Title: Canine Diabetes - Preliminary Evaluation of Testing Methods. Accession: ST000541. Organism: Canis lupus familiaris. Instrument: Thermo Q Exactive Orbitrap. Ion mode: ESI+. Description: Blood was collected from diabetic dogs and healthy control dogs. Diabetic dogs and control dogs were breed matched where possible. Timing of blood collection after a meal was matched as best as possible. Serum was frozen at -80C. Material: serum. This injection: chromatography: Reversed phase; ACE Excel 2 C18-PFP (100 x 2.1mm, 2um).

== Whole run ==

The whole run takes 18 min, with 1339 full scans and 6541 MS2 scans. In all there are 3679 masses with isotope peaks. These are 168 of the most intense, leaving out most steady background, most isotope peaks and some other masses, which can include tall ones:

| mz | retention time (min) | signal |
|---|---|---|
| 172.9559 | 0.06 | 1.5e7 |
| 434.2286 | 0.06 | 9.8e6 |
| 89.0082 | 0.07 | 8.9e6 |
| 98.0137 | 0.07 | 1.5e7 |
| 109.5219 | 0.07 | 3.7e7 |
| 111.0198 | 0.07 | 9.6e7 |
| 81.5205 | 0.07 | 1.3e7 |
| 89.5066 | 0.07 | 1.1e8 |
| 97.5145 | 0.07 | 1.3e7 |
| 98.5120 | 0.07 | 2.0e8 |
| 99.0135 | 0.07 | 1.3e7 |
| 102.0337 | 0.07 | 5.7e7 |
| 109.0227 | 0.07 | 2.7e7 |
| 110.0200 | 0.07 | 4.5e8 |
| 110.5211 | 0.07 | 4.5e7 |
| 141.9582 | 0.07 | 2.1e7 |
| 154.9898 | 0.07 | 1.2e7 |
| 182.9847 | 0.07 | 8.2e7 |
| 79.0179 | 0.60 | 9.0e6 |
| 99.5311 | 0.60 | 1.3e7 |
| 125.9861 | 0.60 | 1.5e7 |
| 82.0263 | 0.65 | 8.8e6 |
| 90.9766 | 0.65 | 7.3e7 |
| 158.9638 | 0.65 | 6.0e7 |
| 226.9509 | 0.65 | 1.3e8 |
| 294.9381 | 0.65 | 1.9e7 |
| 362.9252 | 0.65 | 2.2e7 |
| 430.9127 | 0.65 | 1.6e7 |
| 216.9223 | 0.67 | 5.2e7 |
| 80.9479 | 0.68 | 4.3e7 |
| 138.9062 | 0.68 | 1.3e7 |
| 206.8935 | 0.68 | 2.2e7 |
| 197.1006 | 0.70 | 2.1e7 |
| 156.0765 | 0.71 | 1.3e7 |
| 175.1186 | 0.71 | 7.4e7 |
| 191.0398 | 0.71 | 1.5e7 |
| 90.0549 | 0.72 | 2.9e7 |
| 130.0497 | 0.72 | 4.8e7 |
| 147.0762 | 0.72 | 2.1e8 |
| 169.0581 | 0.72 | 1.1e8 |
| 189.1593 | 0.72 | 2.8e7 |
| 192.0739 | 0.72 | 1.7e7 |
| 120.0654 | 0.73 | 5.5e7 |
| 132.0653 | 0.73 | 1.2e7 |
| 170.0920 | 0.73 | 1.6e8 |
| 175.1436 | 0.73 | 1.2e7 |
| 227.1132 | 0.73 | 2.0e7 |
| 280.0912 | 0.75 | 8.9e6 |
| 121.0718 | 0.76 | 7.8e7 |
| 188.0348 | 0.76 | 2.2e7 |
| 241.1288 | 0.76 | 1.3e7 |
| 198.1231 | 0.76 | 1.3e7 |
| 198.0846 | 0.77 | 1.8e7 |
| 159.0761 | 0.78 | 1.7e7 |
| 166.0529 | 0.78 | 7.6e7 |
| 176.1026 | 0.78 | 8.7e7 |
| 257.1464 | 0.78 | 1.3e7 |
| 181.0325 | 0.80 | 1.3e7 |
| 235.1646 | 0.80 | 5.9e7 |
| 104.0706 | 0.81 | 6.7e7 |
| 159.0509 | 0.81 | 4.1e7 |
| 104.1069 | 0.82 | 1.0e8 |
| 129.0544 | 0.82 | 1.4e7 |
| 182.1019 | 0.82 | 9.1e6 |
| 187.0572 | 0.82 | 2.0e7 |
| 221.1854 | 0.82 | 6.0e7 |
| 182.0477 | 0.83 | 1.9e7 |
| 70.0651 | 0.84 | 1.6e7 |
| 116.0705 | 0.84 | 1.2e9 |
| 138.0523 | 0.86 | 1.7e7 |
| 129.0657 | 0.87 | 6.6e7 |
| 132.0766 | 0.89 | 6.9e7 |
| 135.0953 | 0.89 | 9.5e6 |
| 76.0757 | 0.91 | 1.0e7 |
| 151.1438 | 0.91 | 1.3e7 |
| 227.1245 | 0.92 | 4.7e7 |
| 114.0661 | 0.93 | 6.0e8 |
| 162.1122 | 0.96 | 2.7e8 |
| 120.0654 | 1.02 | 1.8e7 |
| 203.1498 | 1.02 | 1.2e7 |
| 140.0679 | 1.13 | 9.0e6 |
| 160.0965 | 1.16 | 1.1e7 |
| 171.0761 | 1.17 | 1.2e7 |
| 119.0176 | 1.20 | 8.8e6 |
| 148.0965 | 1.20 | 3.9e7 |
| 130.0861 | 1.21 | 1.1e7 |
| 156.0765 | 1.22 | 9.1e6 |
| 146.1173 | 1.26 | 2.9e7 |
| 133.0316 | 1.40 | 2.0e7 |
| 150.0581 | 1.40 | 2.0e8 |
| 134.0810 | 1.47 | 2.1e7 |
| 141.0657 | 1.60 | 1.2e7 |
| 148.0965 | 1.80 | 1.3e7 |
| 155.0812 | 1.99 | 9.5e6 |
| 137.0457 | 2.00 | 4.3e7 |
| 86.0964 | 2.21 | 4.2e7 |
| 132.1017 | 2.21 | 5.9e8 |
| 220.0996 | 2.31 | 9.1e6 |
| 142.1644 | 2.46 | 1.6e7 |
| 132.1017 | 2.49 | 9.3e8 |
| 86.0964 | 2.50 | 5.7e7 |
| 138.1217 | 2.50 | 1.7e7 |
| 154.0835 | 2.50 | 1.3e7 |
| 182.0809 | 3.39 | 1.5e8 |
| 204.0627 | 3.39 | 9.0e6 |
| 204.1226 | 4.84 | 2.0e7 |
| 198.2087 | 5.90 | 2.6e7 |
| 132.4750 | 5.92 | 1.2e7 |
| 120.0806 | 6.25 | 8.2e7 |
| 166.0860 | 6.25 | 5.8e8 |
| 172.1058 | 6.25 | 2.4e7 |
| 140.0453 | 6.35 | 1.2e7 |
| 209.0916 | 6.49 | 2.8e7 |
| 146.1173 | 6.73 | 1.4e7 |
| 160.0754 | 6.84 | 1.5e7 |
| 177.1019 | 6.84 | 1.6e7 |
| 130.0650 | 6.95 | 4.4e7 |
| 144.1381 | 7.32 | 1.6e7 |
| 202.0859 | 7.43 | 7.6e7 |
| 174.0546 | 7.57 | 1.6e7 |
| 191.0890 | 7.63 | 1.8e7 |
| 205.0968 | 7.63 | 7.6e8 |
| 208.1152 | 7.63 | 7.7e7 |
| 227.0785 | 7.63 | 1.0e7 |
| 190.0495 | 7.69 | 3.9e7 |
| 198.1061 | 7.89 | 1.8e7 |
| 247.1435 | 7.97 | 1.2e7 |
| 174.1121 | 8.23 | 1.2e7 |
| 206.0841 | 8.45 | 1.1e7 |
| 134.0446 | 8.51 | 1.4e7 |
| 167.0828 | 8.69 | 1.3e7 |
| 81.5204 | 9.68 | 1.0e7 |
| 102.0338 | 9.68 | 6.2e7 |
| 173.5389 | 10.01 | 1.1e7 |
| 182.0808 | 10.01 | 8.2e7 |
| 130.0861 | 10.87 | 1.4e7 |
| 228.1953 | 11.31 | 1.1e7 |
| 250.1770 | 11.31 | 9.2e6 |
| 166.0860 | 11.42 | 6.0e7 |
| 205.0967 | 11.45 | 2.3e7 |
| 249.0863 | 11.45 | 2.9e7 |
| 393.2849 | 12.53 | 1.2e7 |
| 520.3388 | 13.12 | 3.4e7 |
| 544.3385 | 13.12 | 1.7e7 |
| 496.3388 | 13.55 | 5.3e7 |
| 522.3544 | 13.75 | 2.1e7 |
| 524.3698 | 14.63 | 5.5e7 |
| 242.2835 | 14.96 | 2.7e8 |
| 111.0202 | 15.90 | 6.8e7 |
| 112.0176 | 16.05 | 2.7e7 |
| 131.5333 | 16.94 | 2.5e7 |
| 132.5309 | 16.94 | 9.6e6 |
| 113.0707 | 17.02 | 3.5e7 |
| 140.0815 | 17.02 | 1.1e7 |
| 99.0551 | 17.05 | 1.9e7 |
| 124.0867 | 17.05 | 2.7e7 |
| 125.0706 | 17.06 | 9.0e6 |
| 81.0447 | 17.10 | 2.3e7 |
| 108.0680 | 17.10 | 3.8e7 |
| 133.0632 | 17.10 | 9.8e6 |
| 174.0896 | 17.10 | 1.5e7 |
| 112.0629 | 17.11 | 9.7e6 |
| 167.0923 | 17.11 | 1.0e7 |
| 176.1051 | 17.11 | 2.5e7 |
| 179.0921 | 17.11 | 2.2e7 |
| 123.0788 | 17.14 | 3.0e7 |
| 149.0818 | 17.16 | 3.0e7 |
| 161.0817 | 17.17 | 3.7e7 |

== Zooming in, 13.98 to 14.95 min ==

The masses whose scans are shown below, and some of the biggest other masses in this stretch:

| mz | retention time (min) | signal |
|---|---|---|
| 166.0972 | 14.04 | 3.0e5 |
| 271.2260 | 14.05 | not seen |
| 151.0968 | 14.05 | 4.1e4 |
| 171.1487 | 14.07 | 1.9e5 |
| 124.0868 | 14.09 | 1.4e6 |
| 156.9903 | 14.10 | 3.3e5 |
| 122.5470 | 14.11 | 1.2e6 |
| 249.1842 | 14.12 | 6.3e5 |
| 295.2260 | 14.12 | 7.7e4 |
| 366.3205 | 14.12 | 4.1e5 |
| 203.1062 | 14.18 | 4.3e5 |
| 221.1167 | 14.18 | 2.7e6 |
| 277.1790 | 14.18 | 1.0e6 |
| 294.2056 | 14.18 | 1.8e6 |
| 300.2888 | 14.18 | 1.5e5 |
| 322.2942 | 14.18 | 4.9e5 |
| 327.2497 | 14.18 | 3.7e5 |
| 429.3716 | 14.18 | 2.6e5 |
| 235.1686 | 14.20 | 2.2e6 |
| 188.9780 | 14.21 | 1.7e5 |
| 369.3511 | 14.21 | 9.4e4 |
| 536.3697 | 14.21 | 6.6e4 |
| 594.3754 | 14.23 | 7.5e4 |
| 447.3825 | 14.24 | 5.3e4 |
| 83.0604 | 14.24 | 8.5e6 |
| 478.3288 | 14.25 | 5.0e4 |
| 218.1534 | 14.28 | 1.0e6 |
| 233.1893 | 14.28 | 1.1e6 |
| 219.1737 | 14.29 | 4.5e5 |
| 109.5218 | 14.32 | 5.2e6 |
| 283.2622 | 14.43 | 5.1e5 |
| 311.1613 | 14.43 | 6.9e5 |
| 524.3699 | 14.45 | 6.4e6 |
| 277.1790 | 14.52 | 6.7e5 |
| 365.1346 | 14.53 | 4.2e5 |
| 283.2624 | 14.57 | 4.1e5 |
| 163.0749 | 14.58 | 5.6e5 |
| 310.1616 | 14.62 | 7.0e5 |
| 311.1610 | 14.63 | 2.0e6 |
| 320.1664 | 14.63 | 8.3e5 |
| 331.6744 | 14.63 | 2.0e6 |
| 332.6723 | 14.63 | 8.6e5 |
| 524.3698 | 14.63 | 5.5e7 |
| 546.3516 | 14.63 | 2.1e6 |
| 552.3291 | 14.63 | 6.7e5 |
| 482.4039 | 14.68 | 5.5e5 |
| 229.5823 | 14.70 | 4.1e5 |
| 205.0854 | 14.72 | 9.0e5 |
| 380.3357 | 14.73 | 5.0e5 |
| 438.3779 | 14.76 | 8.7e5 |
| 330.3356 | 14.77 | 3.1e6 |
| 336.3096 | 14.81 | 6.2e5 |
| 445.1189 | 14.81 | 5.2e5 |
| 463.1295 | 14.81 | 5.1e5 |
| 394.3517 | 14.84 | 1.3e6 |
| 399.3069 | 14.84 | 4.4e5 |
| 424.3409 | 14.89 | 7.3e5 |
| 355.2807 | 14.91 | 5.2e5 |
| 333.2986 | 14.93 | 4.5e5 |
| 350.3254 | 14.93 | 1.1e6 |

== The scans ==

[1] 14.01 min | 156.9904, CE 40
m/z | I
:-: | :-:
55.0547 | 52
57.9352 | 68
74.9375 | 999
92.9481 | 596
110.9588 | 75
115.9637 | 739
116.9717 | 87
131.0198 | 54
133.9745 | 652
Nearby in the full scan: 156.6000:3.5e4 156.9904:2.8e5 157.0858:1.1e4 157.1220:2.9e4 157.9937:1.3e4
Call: Likely inorganic or metal-containing ion.

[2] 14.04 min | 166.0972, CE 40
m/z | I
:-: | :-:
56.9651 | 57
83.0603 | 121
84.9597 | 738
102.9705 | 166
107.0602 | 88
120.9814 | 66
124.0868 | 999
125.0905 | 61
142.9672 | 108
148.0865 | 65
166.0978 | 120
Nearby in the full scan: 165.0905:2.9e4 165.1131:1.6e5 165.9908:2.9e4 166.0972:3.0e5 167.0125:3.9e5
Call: Ion formula probably C8H12N3O+.
Assigned peaks: 166.0978: precursor; 148.0865: C8H10N3+ loss of H2O; 124.0868: C6H10N3+ loss of C2H2O; 107.0602: C6H7N2+ loss of C2H5NO; 83.0603: C4H7N2+ loss of C4H5NO
Chance of each structure for C8H11N3O [M+H]+: N-(4,6-dimethylpyrimidin-2-yl)acetamide, CC(=O)Nc1nc(C)cc(C)n1: 0.04; 1-(4,6-dimethyl-1,3,5-triazin-2-yl)propan-2-one, CC(=O)Cc1nc(C)nc(C)n1: 0.03; N-(2,6-dimethylpyrimidin-4-yl)acetamide, CC(=O)Nc1cc(C)nc(C)n1 (in silico): 0.03; none of these: 0.90

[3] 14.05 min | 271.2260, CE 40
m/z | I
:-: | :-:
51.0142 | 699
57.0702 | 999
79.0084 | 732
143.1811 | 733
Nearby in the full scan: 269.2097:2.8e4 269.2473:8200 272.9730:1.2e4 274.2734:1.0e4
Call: Ion formula probably C16H31O3+. Some main peaks are unassigned, so the spectrum may be mixed.

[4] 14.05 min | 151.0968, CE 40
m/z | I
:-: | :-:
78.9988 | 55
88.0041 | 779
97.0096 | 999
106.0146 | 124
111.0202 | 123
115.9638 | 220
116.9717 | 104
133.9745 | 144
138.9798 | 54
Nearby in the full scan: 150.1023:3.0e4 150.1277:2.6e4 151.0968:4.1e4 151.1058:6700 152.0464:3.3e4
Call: Composition C6H15O4+; not identified further. Some main peaks are unassigned, so the spectrum may be mixed.

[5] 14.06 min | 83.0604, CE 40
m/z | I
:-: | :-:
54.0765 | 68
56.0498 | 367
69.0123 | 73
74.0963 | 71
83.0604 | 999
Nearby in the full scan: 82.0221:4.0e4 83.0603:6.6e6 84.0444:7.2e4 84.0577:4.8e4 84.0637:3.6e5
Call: C4H7N2+; most likely C4H6N2 as [M+H]+. No structure assigned.
Assigned peaks: 83.0604: precursor; 56.0498: C3H6N+ loss of HCN
Chance of each structure for C4H6N2 [M+H]+: Fomepizole, Cc1cn[nH]c1: 0.24; 1-Methylimidazole, Cn1ccnc1: 0.09; 4-methylimidazole, Cc1cnc[nH]1: 0.06; none of these: 0.61

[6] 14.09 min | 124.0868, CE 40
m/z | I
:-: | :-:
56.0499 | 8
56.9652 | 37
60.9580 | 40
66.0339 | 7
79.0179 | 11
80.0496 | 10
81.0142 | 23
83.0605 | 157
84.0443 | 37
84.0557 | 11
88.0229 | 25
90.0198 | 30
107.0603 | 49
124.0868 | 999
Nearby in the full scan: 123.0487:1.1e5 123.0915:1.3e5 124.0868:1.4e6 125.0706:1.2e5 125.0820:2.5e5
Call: Composition C6H10N3+; not identified further.
Assigned peaks: 124.0868: precursor; 107.0603: C6H7N2+ loss of NH3; 84.0557: C3H6N3+ loss of C3H4; 83.0605: C4H7N2+ loss of C2H3N; 80.0496: C5H6N+ loss of CH4N2; 66.0339: C4H4N+ loss of C2H6N2; 56.0499: C3H6N+ loss of C3H4N2

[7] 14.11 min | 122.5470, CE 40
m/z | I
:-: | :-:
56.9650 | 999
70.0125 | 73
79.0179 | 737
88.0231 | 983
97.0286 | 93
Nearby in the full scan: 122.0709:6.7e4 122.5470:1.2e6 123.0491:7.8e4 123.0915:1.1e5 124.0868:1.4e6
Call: No formula scored well. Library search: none.

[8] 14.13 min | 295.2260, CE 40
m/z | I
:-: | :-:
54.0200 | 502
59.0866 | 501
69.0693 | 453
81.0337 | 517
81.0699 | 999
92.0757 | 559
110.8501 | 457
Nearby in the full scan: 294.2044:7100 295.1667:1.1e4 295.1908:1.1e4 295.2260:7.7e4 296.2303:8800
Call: Ion formula probably C18H31O3+.

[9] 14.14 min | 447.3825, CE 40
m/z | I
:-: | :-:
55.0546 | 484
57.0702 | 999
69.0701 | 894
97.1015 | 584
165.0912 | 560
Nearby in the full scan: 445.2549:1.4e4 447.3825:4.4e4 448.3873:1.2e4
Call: Composition C29H51O3+; not identified further.
Assigned peaks: 165.0912: C10H13O2+; 97.1015: C7H13+; 69.0701: C5H9+; 57.0702: C4H9+; 55.0546: C4H7+

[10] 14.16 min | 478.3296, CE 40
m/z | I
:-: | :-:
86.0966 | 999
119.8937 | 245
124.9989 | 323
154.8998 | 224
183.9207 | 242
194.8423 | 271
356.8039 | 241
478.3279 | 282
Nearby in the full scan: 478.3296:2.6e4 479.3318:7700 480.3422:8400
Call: Ion formula probably C24H49NO6P+. This scan alone may not settle the call.
Assigned peaks: 478.3279: precursor; 124.9989: C2H6O4P+; 86.0966: C5H12N+

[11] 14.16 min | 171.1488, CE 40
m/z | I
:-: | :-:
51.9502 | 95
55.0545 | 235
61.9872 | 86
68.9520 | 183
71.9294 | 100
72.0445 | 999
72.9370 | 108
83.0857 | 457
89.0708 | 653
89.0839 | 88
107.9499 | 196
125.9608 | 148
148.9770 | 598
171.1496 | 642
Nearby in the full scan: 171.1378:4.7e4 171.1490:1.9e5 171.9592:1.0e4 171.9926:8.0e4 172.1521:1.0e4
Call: Tentatively 3-Cyclohexyl-1,1-dimethylurea, CN(C)C(=O)NC1CCCCC1 (C9H18N2O, [M+H]+).
Assigned peaks: 171.1496: precursor; 89.0708: C3H9N2O+ loss of C6H10; 83.0857: C6H11+ loss of C3H8N2O; 72.0445: C3H6NO+ loss of C6H13N; 55.0545: C4H7+ loss of C5H12N2O
Chance of each structure for C9H18N2O [M+H]+: 3-Cyclohexyl-1,1-dimethylurea, CN(C)C(=O)NC1CCCCC1: 0.53; none of these: 0.47

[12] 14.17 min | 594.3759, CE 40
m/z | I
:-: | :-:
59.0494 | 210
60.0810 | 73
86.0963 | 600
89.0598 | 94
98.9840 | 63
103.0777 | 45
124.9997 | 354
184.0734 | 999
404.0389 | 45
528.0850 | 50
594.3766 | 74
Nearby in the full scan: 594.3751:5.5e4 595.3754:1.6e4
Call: Probably PC 21:1;O, C29H57NO9P, as [M]+.
Assigned peaks: 594.3766: precursor; 184.0734: C5H15NO4P+; 124.9997: C2H6O4P+; 98.9840: H4O4P+; 89.0598: C4H9O2+; 86.0963: C5H12N+; 60.0810: C3H10N+; 59.0494: C3H7O+

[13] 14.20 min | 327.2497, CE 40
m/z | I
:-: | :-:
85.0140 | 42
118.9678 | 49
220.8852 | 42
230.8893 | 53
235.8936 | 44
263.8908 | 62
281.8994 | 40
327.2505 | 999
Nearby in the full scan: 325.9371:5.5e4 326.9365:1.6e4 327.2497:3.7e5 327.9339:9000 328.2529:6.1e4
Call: Composition C17H36NaO4+; not identified further. Another ion of the same compound would help confirm this.

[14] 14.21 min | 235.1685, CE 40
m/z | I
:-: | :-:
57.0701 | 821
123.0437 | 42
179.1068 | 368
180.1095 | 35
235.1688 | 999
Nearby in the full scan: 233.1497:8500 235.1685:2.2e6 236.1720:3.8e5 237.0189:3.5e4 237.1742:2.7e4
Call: [M+H]+ of C15H22O2, probably 3,5-Ditert-butyl-4-hydroxybenzaldehyde, CC(C)(C)c1cc(C=O)cc(C(C)(C)C)c1O.
Assigned peaks: 235.1688: precursor; 179.1068: C11H15O2+ (*c1cc(C=O)cc(C(C)(C)C)c1O); 123.0437: C7H7O2+ loss of C8H16; 57.0701: C4H9+ (*C(C)(C)C)
Chance of each structure for C15H22O2 [M+H]+: 3,5-Ditert-butyl-4-hydroxybenzaldehyde, CC(C)(C)c1cc(C=O)cc(C(C)(C)C)c1O: 0.82; 3,5-Di-tert-butylsalicylaldehyde, CC(C)(C)c1cc(C=O)c(O)c(C(C)(C)C)c1: 0.06; none of these: 0.12

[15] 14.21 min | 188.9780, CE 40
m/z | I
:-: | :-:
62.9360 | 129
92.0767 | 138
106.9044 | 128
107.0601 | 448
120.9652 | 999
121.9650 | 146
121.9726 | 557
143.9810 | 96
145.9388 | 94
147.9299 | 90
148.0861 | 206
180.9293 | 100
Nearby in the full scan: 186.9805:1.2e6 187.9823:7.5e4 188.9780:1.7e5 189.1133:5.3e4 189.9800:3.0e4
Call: Likely inorganic or metal-containing ion.

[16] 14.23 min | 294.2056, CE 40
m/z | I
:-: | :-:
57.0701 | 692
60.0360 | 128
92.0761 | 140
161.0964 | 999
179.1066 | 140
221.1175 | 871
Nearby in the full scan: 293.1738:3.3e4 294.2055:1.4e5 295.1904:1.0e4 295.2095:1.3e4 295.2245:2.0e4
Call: Composition C17H28NO3+; not identified further.
Assigned peaks: 221.1175: C13H17O3+ loss of C4H11N; 179.1066: C11H15O2+ loss of C6H13NO; 161.0964: C11H13O+ loss of C6H15NO2; 57.0701: C4H9+

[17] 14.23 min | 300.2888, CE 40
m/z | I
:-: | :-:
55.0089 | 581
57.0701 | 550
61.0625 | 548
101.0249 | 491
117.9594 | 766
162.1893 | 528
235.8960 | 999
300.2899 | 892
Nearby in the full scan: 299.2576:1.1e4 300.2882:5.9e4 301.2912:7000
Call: Ion formula probably C18H38NO2+. Some main peaks are unassigned, so the spectrum may be mixed.

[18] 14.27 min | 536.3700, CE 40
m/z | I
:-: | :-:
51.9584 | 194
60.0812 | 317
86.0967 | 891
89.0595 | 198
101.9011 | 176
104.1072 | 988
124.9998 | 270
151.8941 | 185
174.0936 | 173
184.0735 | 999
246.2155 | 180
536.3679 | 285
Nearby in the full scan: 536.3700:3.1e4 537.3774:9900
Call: Lipid: LPC 19:1 (C27H54NO7P, [M+H]+).
Assigned peaks: 536.3679: precursor; 184.0735: C5H15NO4P+; 124.9998: C2H6O4P+; 104.1072: C5H14NO+; 86.0967: C5H12N+; 60.0812: C3H10N+

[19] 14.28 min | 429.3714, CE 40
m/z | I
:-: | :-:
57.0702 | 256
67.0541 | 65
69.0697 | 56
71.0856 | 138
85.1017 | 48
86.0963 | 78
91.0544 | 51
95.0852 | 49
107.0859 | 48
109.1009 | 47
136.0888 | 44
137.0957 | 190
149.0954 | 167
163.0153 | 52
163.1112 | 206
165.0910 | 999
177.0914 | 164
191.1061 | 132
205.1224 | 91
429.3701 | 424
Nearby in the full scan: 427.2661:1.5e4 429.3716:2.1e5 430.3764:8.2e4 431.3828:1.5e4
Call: Composition C29H49O2+; not identified further.
Assigned peaks: 429.3701: precursor; 205.1224: C13H17O2+; 191.1061: C12H15O2+; 177.0914: C11H13O2+; 165.0910: C10H13O2+; 163.1112: C11H15O+; 149.0954: C10H13O+; 137.0957: C9H13O+; 109.1009: C8H13+; 107.0859: C8H11+; 95.0852: C7H11+; 91.0544: C7H7+; 85.1017: C6H13+; 71.0856: C5H11+; 69.0697: C5H9+; 67.0541: C5H7+; 57.0702: C4H9+
Chance of each structure for C29H48O2 [M+H]+: Cc1c(C)c2c(c(C)c1O)CCC(C)(C=CCC(C)CCCC(C)CCCC(C)C)O2: 0.26; none of these: 0.74

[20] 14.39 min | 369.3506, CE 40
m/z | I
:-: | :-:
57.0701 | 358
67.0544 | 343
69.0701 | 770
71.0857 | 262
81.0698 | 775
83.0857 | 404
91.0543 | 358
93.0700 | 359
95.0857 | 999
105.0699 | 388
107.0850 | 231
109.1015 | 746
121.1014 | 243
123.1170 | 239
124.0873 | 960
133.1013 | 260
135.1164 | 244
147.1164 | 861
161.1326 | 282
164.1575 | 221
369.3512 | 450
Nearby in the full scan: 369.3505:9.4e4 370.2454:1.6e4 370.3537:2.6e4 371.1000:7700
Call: Composition C27H45+; not identified further. Class: Steroids and steroid derivatives.
Assigned peaks: 369.3512: precursor; 161.1326: C12H17+; 147.1164: C11H15+; 135.1164: C10H15+; 133.1013: C10H13+; 123.1170: C9H15+; 121.1014: C9H13+; 109.1015: C8H13+; 107.0850: C8H11+; 105.0699: C8H9+; 95.0857: C7H11+; 93.0700: C7H9+; 91.0543: C7H7+; 83.0857: C6H11+; 81.0698: C6H9+; 71.0857: C5H11+; 69.0701: C5H9+; 67.0544: C5H7+; 57.0701: C4H9+
Chance of each structure: Cholestan-3-One, CC(C)CCCC(C)C1CCC2C3CCC4CC(=O)CCC4(C)C3CCC12C as [M+H-H2O]+: 0.18; 5-beta-cholestan-3-beta,6-beta-diol, CC(C)CCCC(C)C1CCC2C3CC(O)C4CC(O)CCC4(C)C3CCC12C as [M+H-2H2O]+: 0.07; 5beta-cholestane-3alpha,7alpha-diol, CC(C)CCCC(C)C1CCC2C3C(O)CC4CC(O)CCC4(C)C3CCC12C as [M+H-2H2O]+: 0.06; 5alpha-Hydroxycholesterol, CC(C)CCCC(C)C1CCC2C3CCC4(O)CC(O)CCC4(C)C3CCC12C as [M+H-2H2O]+: 0.06; CC(C)CCCC(C)C1CCC2C3CCC4CC(O)CC(O)C4(C)C3CCC12C as [M+H-2H2O]+: 0.05; none of these: 0.58

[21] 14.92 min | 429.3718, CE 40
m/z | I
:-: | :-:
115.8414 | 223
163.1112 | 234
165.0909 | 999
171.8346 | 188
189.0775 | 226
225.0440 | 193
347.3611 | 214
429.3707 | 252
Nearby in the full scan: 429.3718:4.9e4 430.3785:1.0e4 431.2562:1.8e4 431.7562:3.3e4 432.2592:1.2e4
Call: Formula candidates: C29H49O2+, score 0.65. Assuming C29H49O2+: fragment formulas: 165.0909 C10H13O2+, 163.1112 C11H15O+. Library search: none.

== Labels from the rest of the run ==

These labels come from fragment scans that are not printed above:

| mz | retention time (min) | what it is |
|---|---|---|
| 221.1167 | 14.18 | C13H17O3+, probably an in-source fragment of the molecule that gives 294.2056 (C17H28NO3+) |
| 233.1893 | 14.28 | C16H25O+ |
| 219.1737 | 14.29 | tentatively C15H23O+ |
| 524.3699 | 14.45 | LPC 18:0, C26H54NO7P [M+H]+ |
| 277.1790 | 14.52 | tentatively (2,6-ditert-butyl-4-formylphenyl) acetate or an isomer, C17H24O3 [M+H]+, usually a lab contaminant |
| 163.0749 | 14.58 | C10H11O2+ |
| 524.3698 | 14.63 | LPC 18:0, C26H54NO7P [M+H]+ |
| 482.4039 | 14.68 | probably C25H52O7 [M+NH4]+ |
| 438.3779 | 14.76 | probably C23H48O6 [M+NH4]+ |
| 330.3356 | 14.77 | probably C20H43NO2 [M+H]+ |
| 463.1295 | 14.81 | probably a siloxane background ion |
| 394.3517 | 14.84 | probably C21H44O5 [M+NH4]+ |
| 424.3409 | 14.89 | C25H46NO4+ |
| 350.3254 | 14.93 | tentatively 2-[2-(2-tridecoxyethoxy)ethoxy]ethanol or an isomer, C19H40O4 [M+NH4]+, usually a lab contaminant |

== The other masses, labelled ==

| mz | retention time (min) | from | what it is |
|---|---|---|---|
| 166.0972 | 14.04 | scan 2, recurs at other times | tentatively C8H12N3O+ (perhaps background, or a peak's tail) |
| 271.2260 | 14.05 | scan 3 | tentatively C16H31O3+ (the spectrum may be mixed) (not in the survey scan, so doubtful) |
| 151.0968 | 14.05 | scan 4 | probably C6H15O4+ (the spectrum may be mixed) |
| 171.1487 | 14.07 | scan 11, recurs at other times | tentatively 3-Cyclohexyl-1,1-dimethylurea, C9H18N2O [M+H]+ (perhaps background, or a peak's tail) |
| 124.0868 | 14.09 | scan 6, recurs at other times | C6H10N3+ (perhaps background, or a peak's tail) |
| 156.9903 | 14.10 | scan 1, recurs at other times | probably an inorganic or metal-containing ion (perhaps background, or a peak's tail) |
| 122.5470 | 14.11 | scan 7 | not assigned |
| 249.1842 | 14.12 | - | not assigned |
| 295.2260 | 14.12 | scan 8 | tentatively C18H31O3+ |
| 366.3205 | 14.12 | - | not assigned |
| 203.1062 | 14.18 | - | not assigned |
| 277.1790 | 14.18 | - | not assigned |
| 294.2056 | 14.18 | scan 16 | C17H28NO3+ |
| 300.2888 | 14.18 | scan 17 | tentatively C18H38NO2+ (the spectrum may be mixed) |
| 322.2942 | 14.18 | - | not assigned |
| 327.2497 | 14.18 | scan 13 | probably C17H36NaO4+ |
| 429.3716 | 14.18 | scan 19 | C29H49O2+ |
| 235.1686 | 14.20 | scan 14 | likely 3,5-Ditert-butyl-4-hydroxybenzaldehyde, C15H22O2 [M+H]+, usually a lab contaminant |
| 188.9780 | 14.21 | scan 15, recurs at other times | probably an inorganic or metal-containing ion (perhaps background, or a peak's tail) |
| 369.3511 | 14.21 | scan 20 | C27H45+ |
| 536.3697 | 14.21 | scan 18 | LPC 19:1, C27H54NO7P [M+H]+ |
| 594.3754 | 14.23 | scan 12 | likely PC 21:1;O, C29H57NO9P [M]+ |
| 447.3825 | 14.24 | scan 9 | C29H51O3+ |
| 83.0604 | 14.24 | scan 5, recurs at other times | probably C4H6N2 [M+H]+ (perhaps background, or a peak's tail) |
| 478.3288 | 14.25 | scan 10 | tentatively C24H49NO6P+ |
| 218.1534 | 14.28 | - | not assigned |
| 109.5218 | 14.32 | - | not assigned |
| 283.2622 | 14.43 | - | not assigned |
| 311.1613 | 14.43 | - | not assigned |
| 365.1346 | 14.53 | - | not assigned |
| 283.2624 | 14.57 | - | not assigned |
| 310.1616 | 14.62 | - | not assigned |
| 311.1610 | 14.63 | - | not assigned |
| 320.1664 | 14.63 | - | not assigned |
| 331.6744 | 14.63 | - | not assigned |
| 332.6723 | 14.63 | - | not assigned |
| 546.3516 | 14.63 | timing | probably [M+Na]+ of the molecule that gives 524.3698 (LPC 18:0) |
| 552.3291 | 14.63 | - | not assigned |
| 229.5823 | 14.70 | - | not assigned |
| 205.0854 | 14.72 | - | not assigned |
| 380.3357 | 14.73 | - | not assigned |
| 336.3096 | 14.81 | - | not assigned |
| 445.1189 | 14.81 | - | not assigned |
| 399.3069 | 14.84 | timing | probably [M+Na]+ of the molecule that gives 394.3517 (C21H44O5) |
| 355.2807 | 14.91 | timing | probably [M+Na]+ of the molecule that gives 350.3254 (tentatively 2-[2-(2-tridecoxyethoxy)ethoxy]ethanol or an isomer), usually a lab contaminant |
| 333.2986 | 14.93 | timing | probably [M+H]+ of the molecule that gives 350.3254 (tentatively 2-[2-(2-tridecoxyethoxy)ethoxy]ethanol or an isomer), usually a lab contaminant |

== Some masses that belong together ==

- At 14.63 min, 2 masses probably come from one molecule, LPC 18:0 (C26H54NO7P): 524.3698 [M+H]+ and 546.3516 [M+Na]+.
- At 14.84 min, 2 masses probably come from one molecule, C21H44O5: 394.3517 [M+NH4]+ and 399.3069 [M+Na]+.
- At 14.93 min, 3 masses probably come from one molecule, tentatively 2-[2-(2-tridecoxyethoxy)ethoxy]ethanol or an isomer (C19H40O4), usually a lab contaminant: 350.3254 [M+NH4]+, 333.2986 [M+H]+ and 355.2807 [M+Na]+.